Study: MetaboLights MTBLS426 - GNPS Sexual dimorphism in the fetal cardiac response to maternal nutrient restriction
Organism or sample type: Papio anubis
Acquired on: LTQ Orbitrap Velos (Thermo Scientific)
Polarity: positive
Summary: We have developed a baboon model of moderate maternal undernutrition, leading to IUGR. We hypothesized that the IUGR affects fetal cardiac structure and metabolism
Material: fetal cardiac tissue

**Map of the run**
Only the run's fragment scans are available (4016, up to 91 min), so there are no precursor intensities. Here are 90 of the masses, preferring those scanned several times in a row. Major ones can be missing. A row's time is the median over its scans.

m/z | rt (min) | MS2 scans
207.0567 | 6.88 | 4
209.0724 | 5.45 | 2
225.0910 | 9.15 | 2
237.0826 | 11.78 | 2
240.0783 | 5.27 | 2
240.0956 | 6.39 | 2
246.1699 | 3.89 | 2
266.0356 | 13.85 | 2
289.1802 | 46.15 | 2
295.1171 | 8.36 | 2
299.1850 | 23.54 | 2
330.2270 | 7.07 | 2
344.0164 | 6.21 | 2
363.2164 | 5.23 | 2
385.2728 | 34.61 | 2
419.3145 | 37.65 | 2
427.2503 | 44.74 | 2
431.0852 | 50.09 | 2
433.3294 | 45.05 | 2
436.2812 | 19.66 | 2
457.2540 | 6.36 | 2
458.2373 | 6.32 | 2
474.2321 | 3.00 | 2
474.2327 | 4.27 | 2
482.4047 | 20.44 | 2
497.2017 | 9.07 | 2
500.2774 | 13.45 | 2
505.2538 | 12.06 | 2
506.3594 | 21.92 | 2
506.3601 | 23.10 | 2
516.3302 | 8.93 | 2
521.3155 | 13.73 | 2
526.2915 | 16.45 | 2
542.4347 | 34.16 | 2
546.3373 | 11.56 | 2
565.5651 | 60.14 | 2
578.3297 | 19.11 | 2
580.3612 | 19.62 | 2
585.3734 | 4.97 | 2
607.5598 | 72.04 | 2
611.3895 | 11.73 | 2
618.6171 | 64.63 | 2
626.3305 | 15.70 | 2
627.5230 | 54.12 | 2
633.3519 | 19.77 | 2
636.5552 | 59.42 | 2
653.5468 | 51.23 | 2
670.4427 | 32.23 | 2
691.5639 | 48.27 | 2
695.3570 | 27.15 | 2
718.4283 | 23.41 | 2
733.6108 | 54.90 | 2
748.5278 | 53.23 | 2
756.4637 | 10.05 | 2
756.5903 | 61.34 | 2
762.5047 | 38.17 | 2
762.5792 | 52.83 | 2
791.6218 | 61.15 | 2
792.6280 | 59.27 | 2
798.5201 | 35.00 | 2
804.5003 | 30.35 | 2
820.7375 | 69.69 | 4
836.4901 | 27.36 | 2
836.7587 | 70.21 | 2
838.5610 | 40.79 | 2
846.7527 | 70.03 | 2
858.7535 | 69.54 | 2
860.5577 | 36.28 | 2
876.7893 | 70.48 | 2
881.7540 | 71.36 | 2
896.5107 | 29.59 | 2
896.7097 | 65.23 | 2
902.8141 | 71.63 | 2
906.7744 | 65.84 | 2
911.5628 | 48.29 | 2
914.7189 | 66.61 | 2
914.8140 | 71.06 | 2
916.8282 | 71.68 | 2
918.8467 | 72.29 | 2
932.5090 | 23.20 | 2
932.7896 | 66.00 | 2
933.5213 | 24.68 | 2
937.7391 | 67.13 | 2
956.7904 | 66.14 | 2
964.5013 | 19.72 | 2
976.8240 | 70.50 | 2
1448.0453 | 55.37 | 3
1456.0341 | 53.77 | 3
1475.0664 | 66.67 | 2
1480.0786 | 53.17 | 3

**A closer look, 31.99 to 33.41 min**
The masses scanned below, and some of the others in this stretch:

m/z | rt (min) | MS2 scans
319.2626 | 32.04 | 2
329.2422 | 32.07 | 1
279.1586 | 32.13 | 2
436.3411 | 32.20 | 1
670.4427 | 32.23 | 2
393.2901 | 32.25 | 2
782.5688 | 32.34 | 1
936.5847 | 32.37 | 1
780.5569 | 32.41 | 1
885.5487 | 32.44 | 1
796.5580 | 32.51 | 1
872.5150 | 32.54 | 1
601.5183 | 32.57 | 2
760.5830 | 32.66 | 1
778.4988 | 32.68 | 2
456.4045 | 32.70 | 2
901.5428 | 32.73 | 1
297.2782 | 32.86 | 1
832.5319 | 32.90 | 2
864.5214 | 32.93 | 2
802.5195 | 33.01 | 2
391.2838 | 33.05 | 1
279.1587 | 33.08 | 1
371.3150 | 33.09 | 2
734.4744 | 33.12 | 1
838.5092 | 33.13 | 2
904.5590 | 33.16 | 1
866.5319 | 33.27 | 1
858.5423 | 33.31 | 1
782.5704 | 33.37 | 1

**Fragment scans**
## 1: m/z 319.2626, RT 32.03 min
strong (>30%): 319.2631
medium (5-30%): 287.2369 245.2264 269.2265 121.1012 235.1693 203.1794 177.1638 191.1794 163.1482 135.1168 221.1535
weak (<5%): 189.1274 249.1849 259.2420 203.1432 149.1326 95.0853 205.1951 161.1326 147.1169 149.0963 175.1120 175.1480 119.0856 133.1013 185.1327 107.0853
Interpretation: C21H34O2, seen as [M+H]+: FA 20:4 methyl ester. Belongs to fatty acid ester.
Peak assignments: 95.0853 C7H11+ | 107.0853 C8H11+ | 119.0856 C9H11+ | 121.1012 C9H13+ | 133.1013 C10H13+ | 135.1168 C10H15+ | 147.1169 C11H15+ | 149.0963 C10H13O+ | 149.1326 C11H17+ | 161.1326 C12H17+ | 163.1482 C12H19+ | 175.1120 C12H15O+ | 175.1480 C13H19+ | 177.1638 C13H21+ | 189.1274 C13H17O+ | 191.1794 C14H23+ | 203.1432 C14H19O+ | 203.1794 C15H23+ | 205.1951 C15H25+ | 221.1535 C14H21O2+ (loss of C7H14) | 235.1693 C15H23O2+ (loss of C6H12) | 245.2264 C18H29+ (loss of C3H6O2) | 249.1849 C16H25O2+ (loss of C5H10) | 259.2420 C19H31+ (loss of C2H4O2) | 269.2265 C20H29+ | 287.2369 C20H31O+ (loss of CH4O) | 319.2631 C21H35O2+ (precursor)

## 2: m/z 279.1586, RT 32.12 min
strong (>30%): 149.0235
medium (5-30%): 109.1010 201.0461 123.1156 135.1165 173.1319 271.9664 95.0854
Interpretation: Likely formula C16H22O4 ([M+H]+, ion C16H23O4+). Class: Benzene and substituted derivatives.
Peak assignments: 95.0854 C7H11+ | 109.1010 C8H13+ | 135.1165 C10H15+ | 149.0235 C8H5O3+ | 173.1319 C13H17+
Possible structures for C16H22O4 [M+H]+ (probability): 0.28 Dibutyl phthalate, CCCCOC(=O)c1ccccc1C(=O)OCCCC | 0.07 Octyl hydrogen phthalate, CCCCCCCCOC(=O)c1ccccc1C(=O)O | 0.06 Diisobutyl phthalate, CC(C)COC(=O)c1ccccc1C(=O)OCC(C)C | 0.04 MEHP, CCCCC(CC)COC(=O)c1ccccc1C(=O)O | 0.55 other

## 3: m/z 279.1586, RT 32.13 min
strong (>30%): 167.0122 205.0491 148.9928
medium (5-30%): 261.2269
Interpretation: Ion formula C16H23O4+; adduct and structure open. This scan alone may not settle the call. Some main peaks are unassigned, so the spectrum may be mixed.

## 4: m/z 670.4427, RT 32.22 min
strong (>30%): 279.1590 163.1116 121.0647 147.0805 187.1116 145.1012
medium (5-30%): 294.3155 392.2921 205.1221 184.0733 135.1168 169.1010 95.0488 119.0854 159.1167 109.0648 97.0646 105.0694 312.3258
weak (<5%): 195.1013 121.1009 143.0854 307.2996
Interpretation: Ion formula probably C36H65NO8P+.
Peak assignments: 95.0488 C6H7O+ | 97.0646 C6H9O+ | 105.0694 C8H9+ | 109.0648 C7H9O+ | 119.0854 C9H11+ | 121.0647 C8H9O+ | 121.1009 C9H13+ | 135.1168 C10H15+ | 143.0854 C11H11+ | 145.1012 C11H13+ | 147.0805 C10H11O+ | 159.1167 C12H15+ | 163.1116 C11H15O+ | 169.1010 C13H13+ | 184.0733 C5H15NO4P+ | 187.1116 C13H15O+ | 195.1013 C11H15O3+ | 205.1221 C13H17O2+ | 279.1590 C16H23O4+ | 294.3155 C20H40N+ | 307.2996 C21H39O+ | 312.3258 C20H42NO+ | 392.2921 C20H43NO4P+

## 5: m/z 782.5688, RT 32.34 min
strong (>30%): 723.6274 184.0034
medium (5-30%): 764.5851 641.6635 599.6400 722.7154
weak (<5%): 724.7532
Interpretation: Ion formula probably C44H81NO8P+. Some main peaks are unassigned, so the spectrum may be mixed.

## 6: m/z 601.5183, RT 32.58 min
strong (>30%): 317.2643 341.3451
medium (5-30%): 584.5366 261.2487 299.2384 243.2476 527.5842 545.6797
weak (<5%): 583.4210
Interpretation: Ion formula C39H69O4+; adduct and structure open. This scan alone may not settle the call. Some main peaks are unassigned, so the spectrum may be mixed.

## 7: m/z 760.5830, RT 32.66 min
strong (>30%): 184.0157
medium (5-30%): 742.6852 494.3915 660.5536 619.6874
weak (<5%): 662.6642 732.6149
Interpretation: Probably PC 34:1, C42H82NO8P, as [M+H]+.
Peak assignments: 184.0157 C7H7NO3P+ | 660.5536 C41H74NO5+

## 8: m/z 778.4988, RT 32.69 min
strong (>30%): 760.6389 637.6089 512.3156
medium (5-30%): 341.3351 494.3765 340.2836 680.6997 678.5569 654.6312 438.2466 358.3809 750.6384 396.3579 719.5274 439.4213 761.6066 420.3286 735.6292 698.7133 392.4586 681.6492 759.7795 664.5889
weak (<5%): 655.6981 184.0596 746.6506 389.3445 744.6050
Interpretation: Ion formula probably C43H73NO9P+. This scan alone may not settle the call. Some main peaks are unassigned, so the spectrum may be mixed.

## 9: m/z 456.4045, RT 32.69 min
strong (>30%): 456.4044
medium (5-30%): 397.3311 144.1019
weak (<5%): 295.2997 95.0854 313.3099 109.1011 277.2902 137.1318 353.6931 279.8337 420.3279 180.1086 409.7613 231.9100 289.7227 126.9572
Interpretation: Ion formula C27H54NO4+; adduct and structure open. Class: Fatty Acyls.
Peak assignments: 95.0854 C7H11+ | 109.1011 C8H13+ | 137.1318 C10H17+ | 144.1019 C7H14NO2+ | 277.2902 C20H37+ | 295.2997 C20H39O+ | 313.3099 C20H41O2+ | 397.3311 C24H45O4+ (loss of C3H9N) | 456.4044 C27H54NO4+ (precursor)

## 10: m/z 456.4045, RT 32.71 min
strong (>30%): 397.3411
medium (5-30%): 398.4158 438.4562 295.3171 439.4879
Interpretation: Ion formula C27H54NO4+; adduct and structure open. This scan alone may not settle the call. Some main peaks are unassigned, so the spectrum may be mixed.

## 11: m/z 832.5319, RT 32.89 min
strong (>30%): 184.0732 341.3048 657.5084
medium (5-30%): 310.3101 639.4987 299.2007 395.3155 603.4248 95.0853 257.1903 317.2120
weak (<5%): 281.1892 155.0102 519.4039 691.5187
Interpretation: [M+H]+ of C43H78NO12P; a weak lead is CCCCCCCCCCCCCCCCCC(=O)OCC(COP(=O)(O)OCCN)OC(=O)CCCC=CCC1C2CC(OO2)C1C=CC(CCCCC)OO or something close to it.
Peak assignments: 95.0853 C7H11+ | 155.0102 C3H8O5P+ | 184.0732 C5H15NO4P+ | 257.1903 C18H25O+ | 299.2007 C20H27O2+ | 310.3101 C20H40NO+ | 317.2120 C20H29O3+ | 341.3048 C21H41O3+ | 395.3155 C24H43O4+ | 519.4039 C32H55O5+
Possible structures for C43H78NO12P [M+H]+ (probability): 0.07 CCCCCCCCCCCCCCCCCC(=O)OCC(COP(=O)(O)OCCN)OC(=O)CCCC=CCC1C2CC(OO2)C1C=CC(CCCCC)OO | 0.04 CCCCCCCCC=CCCCCCCCC(=O)OCC(COP(=O)(O)OCCN)OC(=O)CCCC=CCC1C(O)CC(O)OC1C=CC(O)CCCCC | 0.89 other

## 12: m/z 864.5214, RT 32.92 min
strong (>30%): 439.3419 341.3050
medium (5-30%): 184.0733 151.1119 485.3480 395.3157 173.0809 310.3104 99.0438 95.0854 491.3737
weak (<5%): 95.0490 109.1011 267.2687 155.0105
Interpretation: Small ions: 151.1119 C10H15O+, 95.0854 C7H11+.

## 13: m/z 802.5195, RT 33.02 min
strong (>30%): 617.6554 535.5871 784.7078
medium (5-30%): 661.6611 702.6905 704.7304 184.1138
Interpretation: Ion formula C42H77NO11P+; adduct and structure open. This scan alone may not settle the call. Some main peaks are unassigned, so the spectrum may be mixed.

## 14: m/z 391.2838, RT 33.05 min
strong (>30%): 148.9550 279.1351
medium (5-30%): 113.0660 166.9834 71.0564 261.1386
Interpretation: Ion formula probably C24H39O4+. This scan alone may not settle the call. Some main peaks are unassigned, so the spectrum may be mixed.

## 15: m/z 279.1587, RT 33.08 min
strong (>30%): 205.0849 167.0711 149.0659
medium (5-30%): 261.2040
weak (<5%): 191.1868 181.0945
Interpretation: Likely formula C16H22O4 ([M+H]+, ion C16H23O4+).
Peak assignments: 167.0711 C9H11O3+ | 205.0849 C12H13O3+ (loss of C4H10O)

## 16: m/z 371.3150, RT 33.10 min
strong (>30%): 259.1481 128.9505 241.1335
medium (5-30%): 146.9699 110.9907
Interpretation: Ion formula C22H43O4+; adduct and structure open. This scan alone may not settle the call. Some main peaks are unassigned, so the spectrum may be mixed.

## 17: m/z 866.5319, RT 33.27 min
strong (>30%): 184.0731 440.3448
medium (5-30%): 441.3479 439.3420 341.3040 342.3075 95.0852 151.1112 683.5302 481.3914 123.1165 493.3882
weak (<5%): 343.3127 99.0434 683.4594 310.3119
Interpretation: A weak lead: PC 42:11;O2, C50H78NO10P, [M+H-H2O]+.
Peak assignments: 95.0852 C7H11+ | 99.0434 C5H7O2+ | 123.1165 C9H15+ | 151.1112 C10H15O+ | 184.0731 C5H15NO4P+ | 310.3119 C20H40NO+ | 341.3040 C21H41O3+ | 439.3420 C26H47O5+ | 441.3479 C26H50O3P+ | 493.3882 C30H53O5+ | 683.4594 C45H64O3P+

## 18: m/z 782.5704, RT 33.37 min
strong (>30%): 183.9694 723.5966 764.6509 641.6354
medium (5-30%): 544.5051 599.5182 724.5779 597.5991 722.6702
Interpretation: Ion formula probably C44H81NO8P+. This scan alone may not settle the call. Some main peaks are unassigned, so the spectrum may be mixed.

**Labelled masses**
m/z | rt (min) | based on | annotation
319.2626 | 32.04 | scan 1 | putatively FA 20:4 methyl ester, C21H34O2 [M+H]+
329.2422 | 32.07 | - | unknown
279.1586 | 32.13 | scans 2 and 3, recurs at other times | probably C16H22O4 [M+H]+ (perhaps background, or a peak's tail)
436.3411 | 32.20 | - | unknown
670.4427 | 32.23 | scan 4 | tentatively C36H65NO8P+
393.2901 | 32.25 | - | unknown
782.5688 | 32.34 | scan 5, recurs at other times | tentatively C44H81NO8P+ (the spectrum may be mixed) (perhaps background, or a peak's tail)
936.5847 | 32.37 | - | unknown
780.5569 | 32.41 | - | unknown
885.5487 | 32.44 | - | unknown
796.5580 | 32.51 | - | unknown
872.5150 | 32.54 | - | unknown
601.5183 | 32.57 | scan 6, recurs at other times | probably C39H69O4+ (the spectrum may be mixed) (perhaps background, or a peak's tail)
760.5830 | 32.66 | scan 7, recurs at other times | likely PC 34:1, C42H82NO8P [M+H]+ (perhaps background, or a peak's tail)
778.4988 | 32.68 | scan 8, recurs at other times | tentatively C43H73NO9P+ (the spectrum may be mixed) (perhaps background, or a peak's tail)
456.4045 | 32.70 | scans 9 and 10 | C27H54NO4+
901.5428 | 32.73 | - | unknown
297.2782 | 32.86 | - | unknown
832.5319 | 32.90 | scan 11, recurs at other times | tentatively CCCCCCCCCCCCCCCCCC(=O)OCC(COP(=O)(O)OCCN)OC(=O)CCCC=CCC1C2CC(OO2)C1C=CC(CCCCC)OO or an isomer, C43H78NO12P [M+H]+ (perhaps background, or a peak's tail)
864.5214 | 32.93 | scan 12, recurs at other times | unknown (perhaps background, or a peak's tail)
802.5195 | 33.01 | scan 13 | probably C42H77NO11P+ (the spectrum may be mixed)
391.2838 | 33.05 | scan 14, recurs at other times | tentatively C24H39O4+ (the spectrum may be mixed) (perhaps background, or a peak's tail)
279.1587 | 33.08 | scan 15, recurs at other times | probably C16H22O4 [M+H]+ (perhaps background, or a peak's tail)
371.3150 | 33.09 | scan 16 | probably C22H43O4+ (the spectrum may be mixed)
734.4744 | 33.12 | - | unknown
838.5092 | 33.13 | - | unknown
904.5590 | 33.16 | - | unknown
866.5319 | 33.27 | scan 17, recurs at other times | tentatively PC 42:11;O2, C50H78NO10P [M+H-H2O]+ (perhaps background, or a peak's tail)
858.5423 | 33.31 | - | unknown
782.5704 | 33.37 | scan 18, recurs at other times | tentatively C44H81NO8P+ (the spectrum may be mixed) (perhaps background, or a peak's tail)